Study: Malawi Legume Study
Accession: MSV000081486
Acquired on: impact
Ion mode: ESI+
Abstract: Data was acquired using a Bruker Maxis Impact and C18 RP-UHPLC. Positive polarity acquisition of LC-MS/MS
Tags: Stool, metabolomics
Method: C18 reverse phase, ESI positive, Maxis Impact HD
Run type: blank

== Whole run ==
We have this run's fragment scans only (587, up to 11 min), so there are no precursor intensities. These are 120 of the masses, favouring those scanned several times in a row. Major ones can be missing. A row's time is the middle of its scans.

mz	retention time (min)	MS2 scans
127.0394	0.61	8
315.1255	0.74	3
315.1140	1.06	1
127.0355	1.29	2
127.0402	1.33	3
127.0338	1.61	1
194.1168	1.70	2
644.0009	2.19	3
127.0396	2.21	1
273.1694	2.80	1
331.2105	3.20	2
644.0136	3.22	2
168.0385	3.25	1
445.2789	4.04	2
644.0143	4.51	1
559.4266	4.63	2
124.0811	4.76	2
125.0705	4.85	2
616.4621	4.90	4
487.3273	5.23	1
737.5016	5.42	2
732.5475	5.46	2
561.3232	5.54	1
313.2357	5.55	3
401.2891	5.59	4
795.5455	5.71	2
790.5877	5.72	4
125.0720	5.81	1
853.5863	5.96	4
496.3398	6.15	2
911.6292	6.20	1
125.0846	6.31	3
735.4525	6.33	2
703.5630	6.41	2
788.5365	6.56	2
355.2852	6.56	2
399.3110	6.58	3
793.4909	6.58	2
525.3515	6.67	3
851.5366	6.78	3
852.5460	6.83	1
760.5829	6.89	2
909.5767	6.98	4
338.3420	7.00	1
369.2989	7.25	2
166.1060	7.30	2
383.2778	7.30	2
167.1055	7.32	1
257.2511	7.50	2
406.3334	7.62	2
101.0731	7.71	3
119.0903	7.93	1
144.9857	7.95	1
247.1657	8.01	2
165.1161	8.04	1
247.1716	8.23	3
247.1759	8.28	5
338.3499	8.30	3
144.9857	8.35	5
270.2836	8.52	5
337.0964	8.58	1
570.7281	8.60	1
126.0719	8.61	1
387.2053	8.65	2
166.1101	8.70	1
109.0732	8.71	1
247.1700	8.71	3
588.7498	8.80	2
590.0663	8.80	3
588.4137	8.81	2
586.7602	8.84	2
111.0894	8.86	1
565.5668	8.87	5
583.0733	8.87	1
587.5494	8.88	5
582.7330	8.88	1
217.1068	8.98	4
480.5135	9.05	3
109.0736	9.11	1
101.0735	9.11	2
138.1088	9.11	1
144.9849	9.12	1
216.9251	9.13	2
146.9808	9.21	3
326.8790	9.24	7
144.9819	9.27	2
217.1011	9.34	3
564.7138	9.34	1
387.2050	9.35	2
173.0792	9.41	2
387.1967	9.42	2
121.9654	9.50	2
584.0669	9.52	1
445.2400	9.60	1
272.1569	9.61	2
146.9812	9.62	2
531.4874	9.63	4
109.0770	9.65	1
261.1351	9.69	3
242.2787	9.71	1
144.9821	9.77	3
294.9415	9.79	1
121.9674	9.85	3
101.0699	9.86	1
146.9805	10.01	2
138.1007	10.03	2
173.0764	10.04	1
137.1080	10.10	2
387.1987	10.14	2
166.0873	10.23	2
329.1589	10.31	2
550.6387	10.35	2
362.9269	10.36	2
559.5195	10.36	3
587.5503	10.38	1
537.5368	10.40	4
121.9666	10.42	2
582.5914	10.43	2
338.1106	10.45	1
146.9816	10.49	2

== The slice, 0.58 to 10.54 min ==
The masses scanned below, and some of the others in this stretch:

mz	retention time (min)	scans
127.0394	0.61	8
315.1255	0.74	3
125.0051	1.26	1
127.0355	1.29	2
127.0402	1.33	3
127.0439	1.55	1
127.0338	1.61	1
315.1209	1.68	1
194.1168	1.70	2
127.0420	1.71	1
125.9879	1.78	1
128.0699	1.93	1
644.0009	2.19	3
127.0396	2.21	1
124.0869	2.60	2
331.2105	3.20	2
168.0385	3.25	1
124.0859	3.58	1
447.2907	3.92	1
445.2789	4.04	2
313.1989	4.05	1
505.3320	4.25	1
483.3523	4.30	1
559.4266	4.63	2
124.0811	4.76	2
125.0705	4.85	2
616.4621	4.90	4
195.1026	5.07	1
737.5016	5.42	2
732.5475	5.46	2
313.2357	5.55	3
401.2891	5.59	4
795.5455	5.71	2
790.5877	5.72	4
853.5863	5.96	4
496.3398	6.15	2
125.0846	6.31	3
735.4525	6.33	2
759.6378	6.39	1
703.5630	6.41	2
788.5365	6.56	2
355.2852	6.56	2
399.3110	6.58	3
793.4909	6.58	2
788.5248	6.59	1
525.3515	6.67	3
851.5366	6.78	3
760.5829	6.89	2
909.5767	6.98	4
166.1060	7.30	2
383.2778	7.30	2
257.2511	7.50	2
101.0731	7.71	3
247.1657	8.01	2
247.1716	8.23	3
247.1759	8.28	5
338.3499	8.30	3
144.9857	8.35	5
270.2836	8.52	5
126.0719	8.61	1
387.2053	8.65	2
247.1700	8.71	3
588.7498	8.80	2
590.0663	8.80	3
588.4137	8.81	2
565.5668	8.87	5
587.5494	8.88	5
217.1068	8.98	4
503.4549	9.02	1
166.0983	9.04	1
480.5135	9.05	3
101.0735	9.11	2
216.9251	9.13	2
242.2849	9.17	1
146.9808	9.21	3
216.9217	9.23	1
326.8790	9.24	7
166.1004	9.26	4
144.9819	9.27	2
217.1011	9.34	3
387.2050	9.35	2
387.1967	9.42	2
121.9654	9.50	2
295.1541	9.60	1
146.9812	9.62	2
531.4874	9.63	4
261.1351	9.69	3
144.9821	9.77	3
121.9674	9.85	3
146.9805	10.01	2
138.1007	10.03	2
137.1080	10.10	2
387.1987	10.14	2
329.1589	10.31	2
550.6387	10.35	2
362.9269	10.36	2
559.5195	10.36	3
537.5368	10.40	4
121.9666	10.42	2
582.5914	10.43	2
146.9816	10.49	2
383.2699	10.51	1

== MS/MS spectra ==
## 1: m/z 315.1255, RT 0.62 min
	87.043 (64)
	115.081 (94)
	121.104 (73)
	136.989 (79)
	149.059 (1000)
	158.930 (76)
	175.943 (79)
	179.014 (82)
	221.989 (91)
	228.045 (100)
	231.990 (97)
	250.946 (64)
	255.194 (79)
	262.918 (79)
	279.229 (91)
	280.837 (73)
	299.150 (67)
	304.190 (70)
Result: Ion C18H19O5+, likely [M+H]+ of C18H18O5; structure open. A better scan would help confirm this.
Annotated peaks:
  149.059 C9H9O2+

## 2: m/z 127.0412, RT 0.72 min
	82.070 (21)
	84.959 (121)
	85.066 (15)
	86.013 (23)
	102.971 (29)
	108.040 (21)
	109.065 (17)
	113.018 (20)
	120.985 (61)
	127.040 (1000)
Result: Formula: undetermined. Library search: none.

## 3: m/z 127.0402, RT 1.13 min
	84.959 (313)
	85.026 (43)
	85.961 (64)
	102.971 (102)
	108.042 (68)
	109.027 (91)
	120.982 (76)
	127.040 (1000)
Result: Ion formula probably C6H7O3+. A better scan would help confirm this.

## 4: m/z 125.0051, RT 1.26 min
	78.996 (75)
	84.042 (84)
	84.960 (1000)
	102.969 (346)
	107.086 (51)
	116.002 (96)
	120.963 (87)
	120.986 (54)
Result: Likely inorganic or metal-containing ion.

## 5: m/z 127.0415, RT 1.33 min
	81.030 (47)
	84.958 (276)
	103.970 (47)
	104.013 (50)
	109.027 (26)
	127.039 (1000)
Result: Likely inorganic or metal-containing ion. A better scan would help confirm this.

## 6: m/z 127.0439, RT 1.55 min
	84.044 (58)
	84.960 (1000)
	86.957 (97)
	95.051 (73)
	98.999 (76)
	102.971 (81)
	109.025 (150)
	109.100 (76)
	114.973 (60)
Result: Likely inorganic or metal-containing ion.

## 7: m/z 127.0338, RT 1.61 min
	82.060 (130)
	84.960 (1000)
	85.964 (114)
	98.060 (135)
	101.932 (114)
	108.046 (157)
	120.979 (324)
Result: Likely inorganic or metal-containing ion.

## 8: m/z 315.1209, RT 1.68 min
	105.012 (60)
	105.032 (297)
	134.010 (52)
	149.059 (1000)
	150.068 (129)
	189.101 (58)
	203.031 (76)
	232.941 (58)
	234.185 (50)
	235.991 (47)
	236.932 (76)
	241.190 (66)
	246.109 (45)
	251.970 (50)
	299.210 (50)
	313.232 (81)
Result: Likely Diethylene glycol dibenzoate, O=C(OCCOCCOC(=O)c1ccccc1)c1ccccc1 (C18H18O5, [M+H]+). A better scan would help confirm this.
Possible structures for C18H18O5 [M+H]+ (probability):
  Diethylene glycol dibenzoate, O=C(OCCOCCOC(=O)c1ccccc1)c1ccccc1 0.78
  other 0.22
Annotated peaks:
  149.059 C9H9O2+ (piece *CCOC(=O)c1ccccc1)

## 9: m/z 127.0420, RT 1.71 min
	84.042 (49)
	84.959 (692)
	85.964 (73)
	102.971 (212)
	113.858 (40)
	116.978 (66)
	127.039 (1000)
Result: Likely inorganic or metal-containing ion.

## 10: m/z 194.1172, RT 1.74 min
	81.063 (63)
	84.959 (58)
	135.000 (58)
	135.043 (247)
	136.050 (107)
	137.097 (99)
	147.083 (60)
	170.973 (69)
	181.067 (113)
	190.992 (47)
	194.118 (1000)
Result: Ion formula probably C11H16NO2+.

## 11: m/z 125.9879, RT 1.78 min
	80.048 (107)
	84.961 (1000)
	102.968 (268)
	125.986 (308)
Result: Likely inorganic or metal-containing ion.

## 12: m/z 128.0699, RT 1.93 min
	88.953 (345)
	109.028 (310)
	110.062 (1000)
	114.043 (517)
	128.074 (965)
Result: Ion formula probably C6H10NO2+. A better scan would help confirm this.

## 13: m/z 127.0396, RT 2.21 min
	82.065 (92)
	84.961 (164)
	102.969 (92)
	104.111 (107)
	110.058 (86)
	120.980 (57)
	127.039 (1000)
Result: Ion formula probably C6H7O3+. A better scan would help confirm this.

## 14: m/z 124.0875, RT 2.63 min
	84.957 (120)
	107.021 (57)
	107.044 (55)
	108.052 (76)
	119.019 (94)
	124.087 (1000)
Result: Ion formula probably C6H10N3+.

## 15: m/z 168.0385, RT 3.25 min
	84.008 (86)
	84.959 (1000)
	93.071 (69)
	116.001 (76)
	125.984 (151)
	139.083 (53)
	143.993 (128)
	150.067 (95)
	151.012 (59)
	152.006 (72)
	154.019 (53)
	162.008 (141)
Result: Fragments with one fitting formula: 84.008 C3H2NO2+. Formula: undetermined. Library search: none.

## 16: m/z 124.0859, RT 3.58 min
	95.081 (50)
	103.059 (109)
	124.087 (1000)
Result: Ion formula probably C6H10N3+. A better scan would help confirm this.

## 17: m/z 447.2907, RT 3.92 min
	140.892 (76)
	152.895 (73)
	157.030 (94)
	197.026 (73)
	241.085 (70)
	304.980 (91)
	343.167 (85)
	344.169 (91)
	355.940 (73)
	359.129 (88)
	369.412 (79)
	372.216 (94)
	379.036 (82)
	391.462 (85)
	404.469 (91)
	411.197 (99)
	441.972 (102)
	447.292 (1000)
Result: Ion formula probably C21H44NaO8+. Another ion of the same compound would help confirm this.

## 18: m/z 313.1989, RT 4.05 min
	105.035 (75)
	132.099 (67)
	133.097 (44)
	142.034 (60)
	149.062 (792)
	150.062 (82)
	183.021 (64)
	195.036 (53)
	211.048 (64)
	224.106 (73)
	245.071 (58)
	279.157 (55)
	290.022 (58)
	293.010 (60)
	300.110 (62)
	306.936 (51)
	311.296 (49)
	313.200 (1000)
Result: Ion formula probably C17H29O5+. A better scan would help confirm this.

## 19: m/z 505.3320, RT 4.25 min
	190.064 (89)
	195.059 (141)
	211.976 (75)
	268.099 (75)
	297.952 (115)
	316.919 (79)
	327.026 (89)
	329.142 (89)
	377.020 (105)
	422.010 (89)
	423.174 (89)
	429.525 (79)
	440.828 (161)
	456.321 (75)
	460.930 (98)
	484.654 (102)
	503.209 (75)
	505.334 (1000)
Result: Ion formula probably C24H50NaO9+. Another ion of the same compound would help confirm this.

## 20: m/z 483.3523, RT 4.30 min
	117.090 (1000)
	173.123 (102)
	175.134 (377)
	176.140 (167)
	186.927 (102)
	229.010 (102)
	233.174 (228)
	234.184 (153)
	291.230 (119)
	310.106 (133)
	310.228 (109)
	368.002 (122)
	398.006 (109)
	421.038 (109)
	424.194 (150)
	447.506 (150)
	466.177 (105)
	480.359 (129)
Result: Likely PPG (8), CC(O)COC(C)COC(C)COC(C)COC(C)COC(C)COC(C)COC(C)CO (C24H50O9, [M+H]+).
Possible structures for C24H50O9 [M+H]+ (probability):
  PPG (8), CC(O)COC(C)COC(C)COC(C)COC(C)COC(C)COC(C)COC(C)CO 0.83
  CC(O)COC(C)COC(C)COC(C)COCC(C)OCC(C)OCC(C)OCC(C)O 0.03
  other 0.14
Annotated peaks:
  117.090 C6H13O2+
  175.134 C9H19O3+
  233.174 C12H25O4+

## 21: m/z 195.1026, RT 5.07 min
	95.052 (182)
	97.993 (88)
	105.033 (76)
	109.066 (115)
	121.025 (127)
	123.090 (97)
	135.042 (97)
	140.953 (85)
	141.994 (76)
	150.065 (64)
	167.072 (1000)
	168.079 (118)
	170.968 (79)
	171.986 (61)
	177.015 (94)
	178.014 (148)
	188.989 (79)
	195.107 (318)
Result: Ion C11H15O3+, likely [M+H]+ of C11H14O3; structure open.
Possible structures for C11H14O3 [M+H]+ (probability):
  Butyl paraben, CCCCOC(=O)c1ccc(O)cc1 0.22
  other 0.78
Annotated peaks:
  105.033 C7H5O+ (loss of C4H10O2)
  167.072 C9H11O3+ (loss of C2H4)

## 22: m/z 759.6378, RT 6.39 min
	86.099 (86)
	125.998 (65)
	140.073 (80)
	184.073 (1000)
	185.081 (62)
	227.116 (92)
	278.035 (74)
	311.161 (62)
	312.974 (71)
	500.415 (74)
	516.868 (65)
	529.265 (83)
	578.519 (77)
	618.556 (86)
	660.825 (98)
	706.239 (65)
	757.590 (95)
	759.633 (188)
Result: sphingomyelin; SM 38:1;O2; C43H87N2O6P; [M+H]+.
Annotated peaks:
  184.073 C5H15NO4P+
  227.116 C7H20N2O4P+
  618.556 C36H77NO4P+
  759.633 C43H88N2O6P+ (precursor)

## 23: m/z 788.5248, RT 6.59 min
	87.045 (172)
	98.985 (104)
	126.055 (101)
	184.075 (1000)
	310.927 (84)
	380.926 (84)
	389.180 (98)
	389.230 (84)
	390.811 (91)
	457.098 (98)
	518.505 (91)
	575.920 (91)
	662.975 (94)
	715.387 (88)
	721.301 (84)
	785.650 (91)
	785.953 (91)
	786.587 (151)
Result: Ion formula probably C45H75NO8P+.
Annotated peaks:
  87.045 C4H7O2+
  98.985 H4O4P+
  126.055 C6H8NO2+
  184.075 C12H10NO+

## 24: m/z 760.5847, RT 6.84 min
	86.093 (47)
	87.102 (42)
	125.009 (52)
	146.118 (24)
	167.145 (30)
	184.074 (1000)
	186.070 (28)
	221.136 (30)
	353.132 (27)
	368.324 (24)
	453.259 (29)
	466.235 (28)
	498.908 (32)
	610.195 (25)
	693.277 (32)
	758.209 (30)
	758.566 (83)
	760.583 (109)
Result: Fragments are those of a phosphatidylcholine. Mass fits PC 34:1, C42H82NO8P, as [M+H]+.
Annotated peaks:
  184.074 C5H15NO4P+
  760.583 C42H83NO8P+ (precursor)

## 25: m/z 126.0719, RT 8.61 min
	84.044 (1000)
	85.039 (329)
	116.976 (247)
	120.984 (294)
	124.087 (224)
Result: Formula: undetermined. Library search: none.

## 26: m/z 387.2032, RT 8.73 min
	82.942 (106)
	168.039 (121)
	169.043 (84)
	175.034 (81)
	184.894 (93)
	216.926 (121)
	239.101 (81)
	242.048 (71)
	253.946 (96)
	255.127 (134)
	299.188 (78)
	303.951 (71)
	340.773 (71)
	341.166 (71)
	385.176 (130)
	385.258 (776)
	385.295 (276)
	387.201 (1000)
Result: Fragments with one fitting formula: 168.039 C6H6N3O3+. Formula: undetermined. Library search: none.

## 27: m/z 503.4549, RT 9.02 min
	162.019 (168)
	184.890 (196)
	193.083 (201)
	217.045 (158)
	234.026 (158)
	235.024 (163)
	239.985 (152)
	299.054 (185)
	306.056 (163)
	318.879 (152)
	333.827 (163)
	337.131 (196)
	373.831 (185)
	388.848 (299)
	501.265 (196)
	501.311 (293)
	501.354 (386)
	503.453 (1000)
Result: Ion formula probably C28H55N8+.

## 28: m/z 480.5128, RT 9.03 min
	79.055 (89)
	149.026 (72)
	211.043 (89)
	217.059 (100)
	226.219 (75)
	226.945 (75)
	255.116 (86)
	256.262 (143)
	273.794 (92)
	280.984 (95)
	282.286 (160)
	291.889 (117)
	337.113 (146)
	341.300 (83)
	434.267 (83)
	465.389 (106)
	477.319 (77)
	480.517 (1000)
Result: Ion formula probably C32H66NO+. A better scan would help confirm this.

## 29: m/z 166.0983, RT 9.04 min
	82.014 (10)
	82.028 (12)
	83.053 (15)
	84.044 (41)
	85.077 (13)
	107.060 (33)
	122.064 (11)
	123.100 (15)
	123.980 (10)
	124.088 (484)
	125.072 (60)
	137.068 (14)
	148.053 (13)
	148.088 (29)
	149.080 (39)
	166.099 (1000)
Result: Ion C8H12N3O+, likely [M+H]+ of C8H11N3O; structure open.
Possible structures for C8H11N3O [M+H]+ (probability):
  N-(4,6-dimethylpyrimidin-2-yl)acetamide, CC(=O)Nc1nc(C)cc(C)n1 0.05
  N-(2,5-dimethylpyrimidin-4-yl)acetamide, CC(=O)Nc1nc(C)ncc1C (in silico) 0.05
  other 0.90
Annotated peaks:
  84.044 C4H6NO+ (loss of C4H6N2)
  107.060 C6H7N2+ (loss of C2H5NO)
  124.088 C6H10N3+ (loss of C2H2O)
  125.072 C6H9N2O+ (loss of C2H3N)
  148.088 C8H10N3+ (loss of H2O)
  166.099 C8H12N3O+ (precursor)

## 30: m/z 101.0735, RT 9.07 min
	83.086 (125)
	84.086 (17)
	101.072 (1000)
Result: Ion formula probably C4H9N2O+.

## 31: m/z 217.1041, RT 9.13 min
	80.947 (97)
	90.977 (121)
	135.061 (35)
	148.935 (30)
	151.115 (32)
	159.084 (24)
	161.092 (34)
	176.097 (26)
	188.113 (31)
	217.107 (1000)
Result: Likely inorganic or metal-containing ion. A better scan would help confirm this.

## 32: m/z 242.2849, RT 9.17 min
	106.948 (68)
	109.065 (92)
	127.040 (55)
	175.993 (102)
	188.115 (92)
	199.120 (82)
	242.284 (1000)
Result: Ion formula probably C16H36N+.

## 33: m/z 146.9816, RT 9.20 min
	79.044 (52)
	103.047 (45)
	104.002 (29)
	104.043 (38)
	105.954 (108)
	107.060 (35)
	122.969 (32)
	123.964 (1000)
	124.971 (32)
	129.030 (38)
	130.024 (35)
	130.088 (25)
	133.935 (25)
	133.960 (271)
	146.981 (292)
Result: Likely inorganic or metal-containing ion.

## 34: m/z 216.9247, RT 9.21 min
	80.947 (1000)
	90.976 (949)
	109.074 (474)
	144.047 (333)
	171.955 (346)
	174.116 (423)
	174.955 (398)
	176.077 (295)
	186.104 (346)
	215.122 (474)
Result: Reads as salt cluster ion (C2H2O4ClNa4+). A better scan would help confirm this.

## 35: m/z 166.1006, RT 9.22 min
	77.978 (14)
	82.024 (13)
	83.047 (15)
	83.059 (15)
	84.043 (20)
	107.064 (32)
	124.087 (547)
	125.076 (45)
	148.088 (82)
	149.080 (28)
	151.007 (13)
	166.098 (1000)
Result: Ion C8H12N3O+, likely [M+H]+ of C8H11N3O; structure open.
Possible structures for C8H11N3O [M+H]+ (probability):
  CC(=O)Nc1ccc(C)c(N)n1 (in silico) 0.08
  N-(2,4-diaminophenyl)acetamide, CC(=O)Nc1ccc(N)cc1N 0.08
  CC(=O)Nc1nc(N)ccc1C (in silico) 0.04
  CC(=O)Nc1cc(C)cc(N)n1 (in silico) 0.04
  other 0.76
Annotated peaks:
  124.087 C6H10N3+ (loss of C2H2O)
  148.088 C8H10N3+ (loss of H2O)
  166.098 C8H12N3O+ (precursor)

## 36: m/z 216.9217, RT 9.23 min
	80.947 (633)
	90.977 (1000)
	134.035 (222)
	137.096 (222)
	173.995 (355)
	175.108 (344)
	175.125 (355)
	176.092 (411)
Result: Reads as salt cluster ion (C2H2O4ClNa4+). A better scan would help confirm this.

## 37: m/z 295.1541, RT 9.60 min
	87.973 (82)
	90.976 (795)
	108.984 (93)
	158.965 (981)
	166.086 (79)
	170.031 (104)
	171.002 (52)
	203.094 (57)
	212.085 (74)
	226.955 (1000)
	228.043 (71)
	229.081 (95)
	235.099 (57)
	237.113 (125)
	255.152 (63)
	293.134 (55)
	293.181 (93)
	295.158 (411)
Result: Likely inorganic or metal-containing ion.

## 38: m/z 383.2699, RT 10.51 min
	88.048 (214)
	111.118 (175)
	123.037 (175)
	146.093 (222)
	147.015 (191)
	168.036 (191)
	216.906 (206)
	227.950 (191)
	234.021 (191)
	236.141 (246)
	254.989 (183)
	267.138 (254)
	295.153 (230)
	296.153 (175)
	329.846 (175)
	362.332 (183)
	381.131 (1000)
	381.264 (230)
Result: Fragments with one fitting formula: 111.118 C8H15+. Formula: undetermined. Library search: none.

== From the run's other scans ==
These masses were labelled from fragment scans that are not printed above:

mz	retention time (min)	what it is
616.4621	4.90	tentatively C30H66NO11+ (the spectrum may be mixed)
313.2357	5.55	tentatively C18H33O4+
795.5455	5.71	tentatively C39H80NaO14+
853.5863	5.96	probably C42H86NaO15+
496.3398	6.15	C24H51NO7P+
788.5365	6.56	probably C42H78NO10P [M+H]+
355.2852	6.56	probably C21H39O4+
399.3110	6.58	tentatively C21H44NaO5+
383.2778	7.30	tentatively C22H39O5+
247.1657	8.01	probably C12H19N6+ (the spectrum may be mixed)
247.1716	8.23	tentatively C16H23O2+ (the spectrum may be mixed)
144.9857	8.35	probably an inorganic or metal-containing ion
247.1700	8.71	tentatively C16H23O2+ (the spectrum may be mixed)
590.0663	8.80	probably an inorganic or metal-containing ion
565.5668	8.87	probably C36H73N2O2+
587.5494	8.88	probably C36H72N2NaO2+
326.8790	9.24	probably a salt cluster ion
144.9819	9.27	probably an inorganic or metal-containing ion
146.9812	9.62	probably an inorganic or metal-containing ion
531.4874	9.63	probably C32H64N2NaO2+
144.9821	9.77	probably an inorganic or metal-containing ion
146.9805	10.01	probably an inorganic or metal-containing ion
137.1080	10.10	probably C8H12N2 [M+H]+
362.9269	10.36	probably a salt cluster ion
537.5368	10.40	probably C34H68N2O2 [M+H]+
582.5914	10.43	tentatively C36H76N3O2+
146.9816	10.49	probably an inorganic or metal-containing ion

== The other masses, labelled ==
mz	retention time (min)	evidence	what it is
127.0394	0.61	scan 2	unlabelled
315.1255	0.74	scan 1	probably C18H18O5 [M+H]+
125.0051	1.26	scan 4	probably an inorganic or metal-containing ion
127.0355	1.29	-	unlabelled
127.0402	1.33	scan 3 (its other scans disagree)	tentatively C6H7O3+
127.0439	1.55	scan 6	probably an inorganic or metal-containing ion
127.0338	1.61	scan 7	probably an inorganic or metal-containing ion
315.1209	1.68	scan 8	likely Diethylene glycol dibenzoate, C18H18O5 [M+H]+, usually a lab contaminant
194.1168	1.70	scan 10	tentatively C11H16NO2+
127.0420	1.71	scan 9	probably an inorganic or metal-containing ion
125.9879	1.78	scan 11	probably an inorganic or metal-containing ion
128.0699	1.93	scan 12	tentatively C6H10NO2+
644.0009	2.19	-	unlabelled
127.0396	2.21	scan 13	tentatively C6H7O3+
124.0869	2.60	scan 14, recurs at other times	tentatively C6H10N3+ (perhaps background, or a peak's tail)
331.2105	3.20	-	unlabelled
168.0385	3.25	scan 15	unlabelled
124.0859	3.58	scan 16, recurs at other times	tentatively C6H10N3+ (perhaps background, or a peak's tail)
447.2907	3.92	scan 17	tentatively C21H44NaO8+
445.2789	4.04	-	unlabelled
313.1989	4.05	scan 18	tentatively C17H29O5+
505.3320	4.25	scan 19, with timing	probably [M+Na]+ of the molecule that gives 483.3523 (likely PPG (8)), usually a lab contaminant
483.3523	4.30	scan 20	likely PPG (8), C24H50O9 [M+H]+, usually a lab contaminant
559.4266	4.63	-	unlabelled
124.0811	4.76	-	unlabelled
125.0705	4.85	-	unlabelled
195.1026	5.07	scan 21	probably C11H14O3 [M+H]+
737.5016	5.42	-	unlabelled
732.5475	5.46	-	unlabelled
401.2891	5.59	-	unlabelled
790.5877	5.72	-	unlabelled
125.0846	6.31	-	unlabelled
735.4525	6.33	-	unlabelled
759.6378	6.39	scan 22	SM 38:1;O2, C43H87N2O6P [M+H]+
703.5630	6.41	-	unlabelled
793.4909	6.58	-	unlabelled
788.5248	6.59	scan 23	tentatively C45H75NO8P+
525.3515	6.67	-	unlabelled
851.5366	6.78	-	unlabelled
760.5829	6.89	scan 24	PC 34:1, C42H82NO8P [M+H]+
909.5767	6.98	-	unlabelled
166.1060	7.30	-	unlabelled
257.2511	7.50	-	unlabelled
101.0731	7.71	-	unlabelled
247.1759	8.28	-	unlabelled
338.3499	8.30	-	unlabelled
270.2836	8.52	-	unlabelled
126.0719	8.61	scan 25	unlabelled
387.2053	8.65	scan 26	unlabelled
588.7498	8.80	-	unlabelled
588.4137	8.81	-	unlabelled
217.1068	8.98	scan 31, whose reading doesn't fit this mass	unlabelled
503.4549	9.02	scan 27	tentatively C28H55N8+
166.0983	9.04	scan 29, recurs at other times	probably C8H11N3O [M+H]+ (perhaps background, or a peak's tail)
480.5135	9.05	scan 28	tentatively C32H66NO+
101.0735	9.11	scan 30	tentatively C4H9N2O+
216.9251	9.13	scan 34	probably a salt cluster ion
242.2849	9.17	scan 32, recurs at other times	tentatively C16H36N+ (perhaps background, or a peak's tail)
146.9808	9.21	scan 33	probably an inorganic or metal-containing ion
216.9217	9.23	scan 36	probably a salt cluster ion
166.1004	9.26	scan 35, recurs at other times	probably C8H11N3O [M+H]+ (perhaps background, or a peak's tail)
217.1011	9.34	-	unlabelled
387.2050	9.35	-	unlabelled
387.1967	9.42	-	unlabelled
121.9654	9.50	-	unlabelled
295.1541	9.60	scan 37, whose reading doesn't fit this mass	unlabelled
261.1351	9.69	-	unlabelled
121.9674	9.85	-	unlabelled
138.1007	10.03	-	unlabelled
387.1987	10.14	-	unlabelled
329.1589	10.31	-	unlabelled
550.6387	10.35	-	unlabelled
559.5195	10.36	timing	probably [M+Na]+ of the molecule that gives 537.5368 (C34H68N2O2)
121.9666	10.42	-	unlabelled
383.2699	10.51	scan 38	unlabelled

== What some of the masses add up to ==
- At 4.30 min, 2 masses probably come from one molecule, likely PPG (8) (C24H50O9), usually a lab contaminant: 483.3523 [M+H]+ and 505.3320 [M+Na]+.
- At 10.40 min, 2 masses probably come from one molecule, C34H68N2O2: 537.5368 [M+H]+ and 559.5195 [M+Na]+.